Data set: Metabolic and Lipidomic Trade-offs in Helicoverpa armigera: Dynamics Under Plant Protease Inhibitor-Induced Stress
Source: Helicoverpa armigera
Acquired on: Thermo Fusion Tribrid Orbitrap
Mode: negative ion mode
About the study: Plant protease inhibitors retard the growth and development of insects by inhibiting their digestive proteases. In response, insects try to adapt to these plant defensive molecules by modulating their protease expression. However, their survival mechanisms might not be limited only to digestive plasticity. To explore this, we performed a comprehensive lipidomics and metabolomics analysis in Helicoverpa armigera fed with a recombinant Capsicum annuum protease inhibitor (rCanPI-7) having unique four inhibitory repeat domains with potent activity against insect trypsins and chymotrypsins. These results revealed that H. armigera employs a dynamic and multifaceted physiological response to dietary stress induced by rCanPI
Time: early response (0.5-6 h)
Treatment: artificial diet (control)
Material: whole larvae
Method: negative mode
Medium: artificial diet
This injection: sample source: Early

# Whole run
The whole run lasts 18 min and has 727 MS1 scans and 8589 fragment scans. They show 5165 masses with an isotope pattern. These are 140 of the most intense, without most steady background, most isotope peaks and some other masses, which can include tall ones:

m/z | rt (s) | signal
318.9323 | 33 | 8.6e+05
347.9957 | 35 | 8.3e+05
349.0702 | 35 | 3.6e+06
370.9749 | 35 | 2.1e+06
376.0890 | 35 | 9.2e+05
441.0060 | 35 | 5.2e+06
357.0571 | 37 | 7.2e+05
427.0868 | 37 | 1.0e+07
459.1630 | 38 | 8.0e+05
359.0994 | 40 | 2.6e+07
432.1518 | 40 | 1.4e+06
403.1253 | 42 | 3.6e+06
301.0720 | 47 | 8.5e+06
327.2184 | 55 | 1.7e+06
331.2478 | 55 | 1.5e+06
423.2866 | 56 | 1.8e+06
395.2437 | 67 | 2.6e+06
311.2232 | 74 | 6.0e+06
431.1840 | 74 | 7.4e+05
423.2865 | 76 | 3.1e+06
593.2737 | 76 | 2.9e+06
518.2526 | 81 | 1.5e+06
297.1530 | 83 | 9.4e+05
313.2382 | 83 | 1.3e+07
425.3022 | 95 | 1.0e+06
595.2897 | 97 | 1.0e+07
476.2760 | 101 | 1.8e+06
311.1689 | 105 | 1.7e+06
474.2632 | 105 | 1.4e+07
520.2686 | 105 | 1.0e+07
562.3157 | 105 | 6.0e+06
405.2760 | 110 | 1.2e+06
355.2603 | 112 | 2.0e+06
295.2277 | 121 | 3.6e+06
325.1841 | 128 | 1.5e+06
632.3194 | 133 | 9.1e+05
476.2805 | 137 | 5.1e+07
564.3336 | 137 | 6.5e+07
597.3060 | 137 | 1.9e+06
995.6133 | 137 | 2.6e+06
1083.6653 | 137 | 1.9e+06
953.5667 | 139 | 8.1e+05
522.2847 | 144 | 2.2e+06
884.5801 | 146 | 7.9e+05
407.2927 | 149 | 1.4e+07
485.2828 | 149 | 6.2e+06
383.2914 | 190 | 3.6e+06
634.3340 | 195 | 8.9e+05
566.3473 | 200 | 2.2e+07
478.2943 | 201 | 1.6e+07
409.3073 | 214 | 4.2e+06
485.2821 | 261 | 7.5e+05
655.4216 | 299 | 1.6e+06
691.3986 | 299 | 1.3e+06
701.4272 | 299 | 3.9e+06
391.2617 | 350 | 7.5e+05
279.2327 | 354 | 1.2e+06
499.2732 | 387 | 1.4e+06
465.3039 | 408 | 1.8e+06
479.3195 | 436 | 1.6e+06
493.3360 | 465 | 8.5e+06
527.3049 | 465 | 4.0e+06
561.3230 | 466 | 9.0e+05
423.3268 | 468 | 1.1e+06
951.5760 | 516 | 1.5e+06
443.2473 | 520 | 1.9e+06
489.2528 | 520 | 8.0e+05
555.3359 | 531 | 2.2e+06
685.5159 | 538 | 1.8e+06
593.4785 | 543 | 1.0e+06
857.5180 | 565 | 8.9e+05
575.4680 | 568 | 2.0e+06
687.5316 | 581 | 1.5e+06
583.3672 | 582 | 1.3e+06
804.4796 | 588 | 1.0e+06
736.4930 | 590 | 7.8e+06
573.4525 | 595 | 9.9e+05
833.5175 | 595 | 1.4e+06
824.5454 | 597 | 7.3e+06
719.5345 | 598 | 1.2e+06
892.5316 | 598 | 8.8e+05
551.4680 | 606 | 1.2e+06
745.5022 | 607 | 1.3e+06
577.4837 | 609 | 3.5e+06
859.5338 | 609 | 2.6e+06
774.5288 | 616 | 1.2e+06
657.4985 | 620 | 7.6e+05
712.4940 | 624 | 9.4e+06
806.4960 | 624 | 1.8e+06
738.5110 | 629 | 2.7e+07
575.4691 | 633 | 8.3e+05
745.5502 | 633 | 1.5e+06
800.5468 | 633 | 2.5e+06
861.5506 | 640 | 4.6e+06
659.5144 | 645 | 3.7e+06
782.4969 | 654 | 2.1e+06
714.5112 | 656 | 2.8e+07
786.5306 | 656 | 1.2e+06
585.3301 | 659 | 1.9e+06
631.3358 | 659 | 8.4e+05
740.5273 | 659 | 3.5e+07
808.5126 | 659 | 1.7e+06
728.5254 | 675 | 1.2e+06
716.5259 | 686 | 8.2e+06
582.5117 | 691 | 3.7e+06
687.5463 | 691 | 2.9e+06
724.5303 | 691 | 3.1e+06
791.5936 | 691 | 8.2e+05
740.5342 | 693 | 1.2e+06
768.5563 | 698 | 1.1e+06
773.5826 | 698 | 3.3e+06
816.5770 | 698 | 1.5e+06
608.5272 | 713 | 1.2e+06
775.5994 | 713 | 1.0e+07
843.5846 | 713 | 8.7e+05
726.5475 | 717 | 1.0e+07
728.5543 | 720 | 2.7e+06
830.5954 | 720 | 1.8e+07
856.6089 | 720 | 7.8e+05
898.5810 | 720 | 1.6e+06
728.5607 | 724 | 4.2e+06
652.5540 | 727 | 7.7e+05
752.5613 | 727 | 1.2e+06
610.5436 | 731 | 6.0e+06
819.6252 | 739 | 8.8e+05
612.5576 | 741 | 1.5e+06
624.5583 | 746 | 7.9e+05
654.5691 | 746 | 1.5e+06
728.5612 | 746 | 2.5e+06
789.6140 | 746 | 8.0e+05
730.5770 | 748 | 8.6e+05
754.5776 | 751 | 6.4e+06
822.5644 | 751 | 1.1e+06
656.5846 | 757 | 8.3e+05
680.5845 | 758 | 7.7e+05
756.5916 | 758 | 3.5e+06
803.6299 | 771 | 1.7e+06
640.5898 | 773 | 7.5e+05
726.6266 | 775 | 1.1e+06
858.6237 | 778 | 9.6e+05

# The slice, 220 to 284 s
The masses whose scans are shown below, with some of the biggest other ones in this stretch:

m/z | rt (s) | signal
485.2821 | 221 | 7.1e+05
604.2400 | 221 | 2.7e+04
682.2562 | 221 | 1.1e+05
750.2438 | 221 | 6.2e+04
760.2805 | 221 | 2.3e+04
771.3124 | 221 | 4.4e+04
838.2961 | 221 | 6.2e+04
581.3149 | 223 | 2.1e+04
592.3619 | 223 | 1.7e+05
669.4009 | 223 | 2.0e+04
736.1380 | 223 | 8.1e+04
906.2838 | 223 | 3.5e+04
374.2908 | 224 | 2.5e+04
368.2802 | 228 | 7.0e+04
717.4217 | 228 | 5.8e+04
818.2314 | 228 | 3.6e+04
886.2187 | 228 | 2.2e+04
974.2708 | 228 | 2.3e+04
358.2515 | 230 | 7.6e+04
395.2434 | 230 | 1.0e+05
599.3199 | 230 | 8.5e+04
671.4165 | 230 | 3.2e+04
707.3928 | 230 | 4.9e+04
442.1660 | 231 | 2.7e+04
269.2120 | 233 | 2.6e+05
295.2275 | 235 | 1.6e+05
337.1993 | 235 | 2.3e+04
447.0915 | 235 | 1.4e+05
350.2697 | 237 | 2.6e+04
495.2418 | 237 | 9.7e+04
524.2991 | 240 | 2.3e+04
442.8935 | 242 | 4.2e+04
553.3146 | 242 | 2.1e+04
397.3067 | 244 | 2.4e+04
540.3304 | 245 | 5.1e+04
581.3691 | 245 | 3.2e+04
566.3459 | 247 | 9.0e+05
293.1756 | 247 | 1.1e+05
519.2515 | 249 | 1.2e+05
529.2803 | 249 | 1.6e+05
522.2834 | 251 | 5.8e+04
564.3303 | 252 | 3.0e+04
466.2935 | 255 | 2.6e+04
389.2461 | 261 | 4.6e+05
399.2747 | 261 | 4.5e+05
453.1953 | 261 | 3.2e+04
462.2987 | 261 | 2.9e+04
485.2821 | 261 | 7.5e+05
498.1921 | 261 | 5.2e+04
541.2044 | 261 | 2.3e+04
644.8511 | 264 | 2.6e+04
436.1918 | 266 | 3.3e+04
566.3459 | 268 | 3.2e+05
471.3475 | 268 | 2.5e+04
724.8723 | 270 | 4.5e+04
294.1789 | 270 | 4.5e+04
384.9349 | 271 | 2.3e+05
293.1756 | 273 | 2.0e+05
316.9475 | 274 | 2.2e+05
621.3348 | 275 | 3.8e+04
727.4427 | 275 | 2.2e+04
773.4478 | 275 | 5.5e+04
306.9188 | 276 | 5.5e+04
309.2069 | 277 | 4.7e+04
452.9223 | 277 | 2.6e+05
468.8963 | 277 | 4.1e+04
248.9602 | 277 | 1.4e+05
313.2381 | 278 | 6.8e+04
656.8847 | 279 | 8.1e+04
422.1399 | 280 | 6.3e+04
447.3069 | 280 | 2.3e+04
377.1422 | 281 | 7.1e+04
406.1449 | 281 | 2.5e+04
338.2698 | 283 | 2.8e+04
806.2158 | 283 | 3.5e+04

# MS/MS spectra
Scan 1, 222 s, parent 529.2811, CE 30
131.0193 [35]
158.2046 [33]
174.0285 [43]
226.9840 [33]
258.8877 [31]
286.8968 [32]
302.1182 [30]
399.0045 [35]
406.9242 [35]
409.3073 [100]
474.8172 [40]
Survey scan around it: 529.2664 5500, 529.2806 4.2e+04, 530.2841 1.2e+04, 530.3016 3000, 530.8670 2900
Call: Tentative composition C30H41O8-. Much of the strong signal is not assigned to this ion.

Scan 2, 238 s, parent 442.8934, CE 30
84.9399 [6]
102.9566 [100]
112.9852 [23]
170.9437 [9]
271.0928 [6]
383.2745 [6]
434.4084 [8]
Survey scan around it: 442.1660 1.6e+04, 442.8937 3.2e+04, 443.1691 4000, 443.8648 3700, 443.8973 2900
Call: Reads as inorganic or metal-containing ion. (p = 0.80)

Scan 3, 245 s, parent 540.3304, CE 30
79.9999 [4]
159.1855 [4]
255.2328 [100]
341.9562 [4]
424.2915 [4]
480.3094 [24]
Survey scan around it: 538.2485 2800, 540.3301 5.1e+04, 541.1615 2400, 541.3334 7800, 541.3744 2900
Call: Lipid: LPC 16:0 (C24H50NO7P, [M+HCOO]-).

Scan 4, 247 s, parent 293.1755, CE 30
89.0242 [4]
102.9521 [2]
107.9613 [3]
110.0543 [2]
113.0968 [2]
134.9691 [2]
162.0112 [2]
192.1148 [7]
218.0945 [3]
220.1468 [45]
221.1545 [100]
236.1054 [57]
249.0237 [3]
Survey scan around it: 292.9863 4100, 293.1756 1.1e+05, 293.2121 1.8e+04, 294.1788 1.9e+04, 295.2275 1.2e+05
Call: The ion is best explained as C17H25O4-.

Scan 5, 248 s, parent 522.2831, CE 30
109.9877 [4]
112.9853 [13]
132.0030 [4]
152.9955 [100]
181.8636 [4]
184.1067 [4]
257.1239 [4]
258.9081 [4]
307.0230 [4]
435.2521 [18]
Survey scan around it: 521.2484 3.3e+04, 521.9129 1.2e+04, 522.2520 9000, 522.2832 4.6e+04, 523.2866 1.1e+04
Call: The ion is C24H45NO9P-. (p = 0.99) Class: Glycerophospholipids.

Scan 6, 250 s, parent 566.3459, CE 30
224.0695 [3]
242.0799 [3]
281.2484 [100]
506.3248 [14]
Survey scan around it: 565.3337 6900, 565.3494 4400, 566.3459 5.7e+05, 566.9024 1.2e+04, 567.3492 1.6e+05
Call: Ion C27H53NO9P-, likely [M+HCOO]- of C26H52NO7P; structure open. (p = 0.99) Class: Glycerophospholipids.

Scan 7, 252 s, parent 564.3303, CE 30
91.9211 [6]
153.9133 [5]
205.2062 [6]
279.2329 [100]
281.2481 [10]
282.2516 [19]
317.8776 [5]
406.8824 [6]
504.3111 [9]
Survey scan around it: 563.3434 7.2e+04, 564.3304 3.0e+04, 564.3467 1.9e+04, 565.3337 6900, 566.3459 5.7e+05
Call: Level 3: LPC 18:2 | C26H50NO7P | [M+HCOO]-.

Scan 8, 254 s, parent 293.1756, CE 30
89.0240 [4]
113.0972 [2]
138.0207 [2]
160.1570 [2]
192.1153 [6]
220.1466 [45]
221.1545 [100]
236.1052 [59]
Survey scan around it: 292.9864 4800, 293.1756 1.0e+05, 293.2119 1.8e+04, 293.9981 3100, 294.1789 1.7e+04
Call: Level 4: C17H25O4-.

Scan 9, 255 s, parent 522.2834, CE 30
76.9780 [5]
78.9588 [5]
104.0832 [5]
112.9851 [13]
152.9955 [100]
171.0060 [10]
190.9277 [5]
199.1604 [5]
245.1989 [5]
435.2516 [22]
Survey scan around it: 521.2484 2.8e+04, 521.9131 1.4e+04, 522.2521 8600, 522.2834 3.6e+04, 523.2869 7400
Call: The ion is C24H45NO9P-. (p = 1.00) Class: Glycerophospholipids.

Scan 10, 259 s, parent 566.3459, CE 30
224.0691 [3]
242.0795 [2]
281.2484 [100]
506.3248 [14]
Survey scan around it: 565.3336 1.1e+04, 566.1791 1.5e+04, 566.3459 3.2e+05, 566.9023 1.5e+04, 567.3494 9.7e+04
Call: LPC 18:1, C26H52NO7P, [M+HCOO]-; lysophosphatidylcholine by its class-specific fragments.

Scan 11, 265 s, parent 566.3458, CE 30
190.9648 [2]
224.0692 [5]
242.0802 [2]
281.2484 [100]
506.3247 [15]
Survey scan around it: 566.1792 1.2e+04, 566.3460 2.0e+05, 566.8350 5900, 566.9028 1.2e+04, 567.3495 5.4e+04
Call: Lipid: LPC 18:1 (C26H52NO7P, [M+HCOO]-).

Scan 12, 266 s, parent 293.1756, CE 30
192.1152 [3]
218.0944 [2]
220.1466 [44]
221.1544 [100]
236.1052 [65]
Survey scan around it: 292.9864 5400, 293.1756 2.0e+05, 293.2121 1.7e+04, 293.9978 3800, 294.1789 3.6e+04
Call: Level 4: C17H25O4-.

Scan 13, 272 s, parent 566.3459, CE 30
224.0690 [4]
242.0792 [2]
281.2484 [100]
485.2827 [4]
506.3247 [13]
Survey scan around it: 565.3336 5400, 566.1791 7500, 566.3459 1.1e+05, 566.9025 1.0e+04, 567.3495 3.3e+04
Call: Fragments are those of a lysophosphatidylcholine. Mass fits LPC 18:1, C26H52NO7P, as [M+HCOO]-.

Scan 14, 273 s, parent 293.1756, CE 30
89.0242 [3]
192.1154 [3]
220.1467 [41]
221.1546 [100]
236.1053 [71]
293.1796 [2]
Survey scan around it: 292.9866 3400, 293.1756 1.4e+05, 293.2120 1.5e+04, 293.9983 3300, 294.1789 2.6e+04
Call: Precursor ion composition C17H25O4-; no structure assigned.

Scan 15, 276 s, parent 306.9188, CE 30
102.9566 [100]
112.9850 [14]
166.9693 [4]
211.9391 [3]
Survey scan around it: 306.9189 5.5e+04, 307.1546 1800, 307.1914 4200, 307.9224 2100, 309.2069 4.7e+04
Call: Reads as inorganic or metal-containing ion. (p = 0.65)

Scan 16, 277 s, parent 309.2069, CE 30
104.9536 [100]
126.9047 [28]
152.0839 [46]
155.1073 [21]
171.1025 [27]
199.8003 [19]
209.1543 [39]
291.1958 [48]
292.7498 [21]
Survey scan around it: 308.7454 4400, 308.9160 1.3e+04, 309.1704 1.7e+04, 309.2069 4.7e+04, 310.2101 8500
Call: Mass differences fit H2O to 291.1958. Tentative composition C18H29O4-. (p = 0.89) Class: Fatty Acyls.

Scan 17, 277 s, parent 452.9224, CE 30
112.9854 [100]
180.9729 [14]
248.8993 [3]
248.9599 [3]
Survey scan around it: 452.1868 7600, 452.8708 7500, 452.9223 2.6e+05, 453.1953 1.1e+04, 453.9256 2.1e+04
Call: Reads as inorganic or metal-containing ion. (p = 0.80)

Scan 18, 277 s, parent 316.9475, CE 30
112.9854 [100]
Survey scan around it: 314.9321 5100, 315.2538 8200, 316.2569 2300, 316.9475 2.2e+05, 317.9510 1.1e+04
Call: Reads as inorganic or metal-containing ion. This scan alone may not settle the call. (p = 0.78)

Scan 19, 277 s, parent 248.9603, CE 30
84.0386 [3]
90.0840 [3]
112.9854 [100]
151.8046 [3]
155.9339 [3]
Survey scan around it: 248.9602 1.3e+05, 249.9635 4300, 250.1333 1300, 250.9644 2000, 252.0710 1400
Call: Reads as inorganic or metal-containing ion. (p = 0.65)

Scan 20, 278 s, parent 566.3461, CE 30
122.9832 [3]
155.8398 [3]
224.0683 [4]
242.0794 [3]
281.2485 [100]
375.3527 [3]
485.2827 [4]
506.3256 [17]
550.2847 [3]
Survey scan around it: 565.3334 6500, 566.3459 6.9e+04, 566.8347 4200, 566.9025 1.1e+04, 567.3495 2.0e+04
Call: Fragments are those of a lysophosphatidylcholine. Mass fits LPC 18:1, C26H52NO7P, as [M+HCOO]-. The chain is known only by its carbons and double bonds.

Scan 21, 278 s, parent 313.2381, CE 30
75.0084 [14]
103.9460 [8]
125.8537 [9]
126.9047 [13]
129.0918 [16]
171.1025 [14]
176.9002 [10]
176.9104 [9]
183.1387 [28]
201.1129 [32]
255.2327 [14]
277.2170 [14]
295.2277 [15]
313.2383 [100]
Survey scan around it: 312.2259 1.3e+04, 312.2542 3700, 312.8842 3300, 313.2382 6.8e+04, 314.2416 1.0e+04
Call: Mass differences fit H2O to 295.2277, 2 H2O to 277.2170. Probably FA 18:1;O2, C18H34O4, as [M-H]-. (p = 0.76)

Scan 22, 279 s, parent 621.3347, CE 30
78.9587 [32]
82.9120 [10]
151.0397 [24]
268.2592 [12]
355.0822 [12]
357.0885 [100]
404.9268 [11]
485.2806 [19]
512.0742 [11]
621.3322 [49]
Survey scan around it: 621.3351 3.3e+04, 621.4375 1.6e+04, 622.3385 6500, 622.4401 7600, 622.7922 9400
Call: Ranked ion formulas (unconfirmed): C37H50O6P- 0.38; C30H55O9P2- 0.24. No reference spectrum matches.

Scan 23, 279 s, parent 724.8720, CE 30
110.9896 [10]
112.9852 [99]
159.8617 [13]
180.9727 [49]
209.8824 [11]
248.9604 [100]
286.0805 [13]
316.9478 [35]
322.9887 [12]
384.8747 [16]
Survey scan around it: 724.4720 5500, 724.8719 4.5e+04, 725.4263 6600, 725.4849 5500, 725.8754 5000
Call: Likely salt cluster ion: C11H7O18F6Na8-. (p = 0.87)

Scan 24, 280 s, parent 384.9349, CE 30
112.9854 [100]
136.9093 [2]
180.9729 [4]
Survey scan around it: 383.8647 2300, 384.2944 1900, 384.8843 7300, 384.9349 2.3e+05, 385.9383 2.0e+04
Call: Likely salt cluster ion: C6O6F9Na2-. (p = 0.96)

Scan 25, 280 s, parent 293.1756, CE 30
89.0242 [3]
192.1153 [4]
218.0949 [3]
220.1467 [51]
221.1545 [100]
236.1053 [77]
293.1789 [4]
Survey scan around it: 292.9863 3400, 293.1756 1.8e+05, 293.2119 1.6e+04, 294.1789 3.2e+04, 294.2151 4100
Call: Formula only (level 4): ion C17H25O4-; adduct uncertain.

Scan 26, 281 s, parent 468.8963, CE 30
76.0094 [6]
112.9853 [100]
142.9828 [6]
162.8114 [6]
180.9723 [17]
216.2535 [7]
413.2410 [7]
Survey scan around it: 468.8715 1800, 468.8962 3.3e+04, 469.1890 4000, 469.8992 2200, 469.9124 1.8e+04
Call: Reads as inorganic or metal-containing ion. (p = 0.65)

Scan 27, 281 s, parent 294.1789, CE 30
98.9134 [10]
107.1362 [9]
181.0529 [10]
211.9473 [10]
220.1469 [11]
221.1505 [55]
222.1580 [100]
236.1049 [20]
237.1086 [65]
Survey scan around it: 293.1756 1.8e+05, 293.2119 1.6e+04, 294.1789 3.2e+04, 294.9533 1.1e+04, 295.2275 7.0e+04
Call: The ion is C17H25O4-. The selected precursor is its M+1 isotope peak.

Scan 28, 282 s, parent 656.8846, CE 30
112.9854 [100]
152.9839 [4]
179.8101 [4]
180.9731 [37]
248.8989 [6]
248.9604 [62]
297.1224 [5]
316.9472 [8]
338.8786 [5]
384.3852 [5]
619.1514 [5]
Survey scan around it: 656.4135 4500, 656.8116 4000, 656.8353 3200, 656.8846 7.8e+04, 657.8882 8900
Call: Reads as inorganic or metal-containing ion. (p = 0.80)

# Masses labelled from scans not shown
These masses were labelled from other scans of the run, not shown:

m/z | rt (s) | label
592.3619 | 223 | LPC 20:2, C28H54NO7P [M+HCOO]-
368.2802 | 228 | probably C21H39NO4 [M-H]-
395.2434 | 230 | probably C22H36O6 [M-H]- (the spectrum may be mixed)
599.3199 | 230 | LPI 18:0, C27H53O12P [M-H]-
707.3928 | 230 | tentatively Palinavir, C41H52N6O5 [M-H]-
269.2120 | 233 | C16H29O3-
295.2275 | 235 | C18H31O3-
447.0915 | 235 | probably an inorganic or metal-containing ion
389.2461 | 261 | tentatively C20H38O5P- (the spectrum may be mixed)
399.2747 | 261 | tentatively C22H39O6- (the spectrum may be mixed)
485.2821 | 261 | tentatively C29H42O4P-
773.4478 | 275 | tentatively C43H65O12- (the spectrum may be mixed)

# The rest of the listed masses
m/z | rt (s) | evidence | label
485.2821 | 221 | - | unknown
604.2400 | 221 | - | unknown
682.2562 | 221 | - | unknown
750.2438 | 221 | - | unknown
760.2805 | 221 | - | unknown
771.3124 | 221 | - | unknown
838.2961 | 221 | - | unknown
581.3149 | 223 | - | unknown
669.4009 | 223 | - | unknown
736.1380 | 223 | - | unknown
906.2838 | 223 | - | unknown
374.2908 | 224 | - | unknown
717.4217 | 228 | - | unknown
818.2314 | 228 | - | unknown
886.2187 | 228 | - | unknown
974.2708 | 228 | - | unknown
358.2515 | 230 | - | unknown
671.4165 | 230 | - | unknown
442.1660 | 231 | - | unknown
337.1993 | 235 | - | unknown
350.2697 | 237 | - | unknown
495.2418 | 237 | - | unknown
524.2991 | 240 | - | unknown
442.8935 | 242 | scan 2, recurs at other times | probably an inorganic or metal-containing ion (perhaps background, or a peak's tail)
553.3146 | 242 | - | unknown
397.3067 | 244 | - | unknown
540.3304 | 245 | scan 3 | LPC 16:0, C24H50NO7P [M+HCOO]-
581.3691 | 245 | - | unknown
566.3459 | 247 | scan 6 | probably C26H52NO7P [M+HCOO]-
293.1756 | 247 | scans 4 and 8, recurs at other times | C17H25O4- (perhaps background, or a peak's tail)
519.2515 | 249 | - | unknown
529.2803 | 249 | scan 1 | tentatively C30H41O8- (the spectrum may be mixed)
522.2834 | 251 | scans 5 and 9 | C24H45NO9P-
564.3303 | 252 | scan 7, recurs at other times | LPC 18:2, C26H50NO7P [M+HCOO]- (perhaps background, or a peak's tail)
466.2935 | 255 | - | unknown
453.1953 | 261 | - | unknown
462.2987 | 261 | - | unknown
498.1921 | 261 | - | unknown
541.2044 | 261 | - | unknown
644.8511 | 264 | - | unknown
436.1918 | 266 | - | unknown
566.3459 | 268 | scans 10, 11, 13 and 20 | LPC 18:1, C26H52NO7P [M+HCOO]-
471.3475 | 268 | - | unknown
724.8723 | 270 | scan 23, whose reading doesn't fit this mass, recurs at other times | unknown (perhaps background, or a peak's tail)
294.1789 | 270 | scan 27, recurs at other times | perhaps an isotope peak of C17H25O4- (perhaps background, or a peak's tail)
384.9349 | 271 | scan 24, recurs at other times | probably a salt cluster ion (perhaps background, or a peak's tail)
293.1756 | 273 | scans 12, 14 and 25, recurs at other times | C17H25O4- (perhaps background, or a peak's tail)
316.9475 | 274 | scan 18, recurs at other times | probably an inorganic or metal-containing ion (perhaps background, or a peak's tail)
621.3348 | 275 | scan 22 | unknown
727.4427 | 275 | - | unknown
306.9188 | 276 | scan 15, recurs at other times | probably an inorganic or metal-containing ion (perhaps background, or a peak's tail)
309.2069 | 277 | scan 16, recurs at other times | tentatively C18H29O4- (perhaps background, or a peak's tail)
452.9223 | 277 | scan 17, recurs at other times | probably an inorganic or metal-containing ion (perhaps background, or a peak's tail)
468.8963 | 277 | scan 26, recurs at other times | probably an inorganic or metal-containing ion (perhaps background, or a peak's tail)
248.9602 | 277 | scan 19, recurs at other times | probably an inorganic or metal-containing ion (perhaps background, or a peak's tail)
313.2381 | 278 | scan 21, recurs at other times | likely FA 18:1;O2, C18H34O4 [M-H]- (perhaps background, or a peak's tail)
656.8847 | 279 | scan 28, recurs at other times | probably an inorganic or metal-containing ion (perhaps background, or a peak's tail)
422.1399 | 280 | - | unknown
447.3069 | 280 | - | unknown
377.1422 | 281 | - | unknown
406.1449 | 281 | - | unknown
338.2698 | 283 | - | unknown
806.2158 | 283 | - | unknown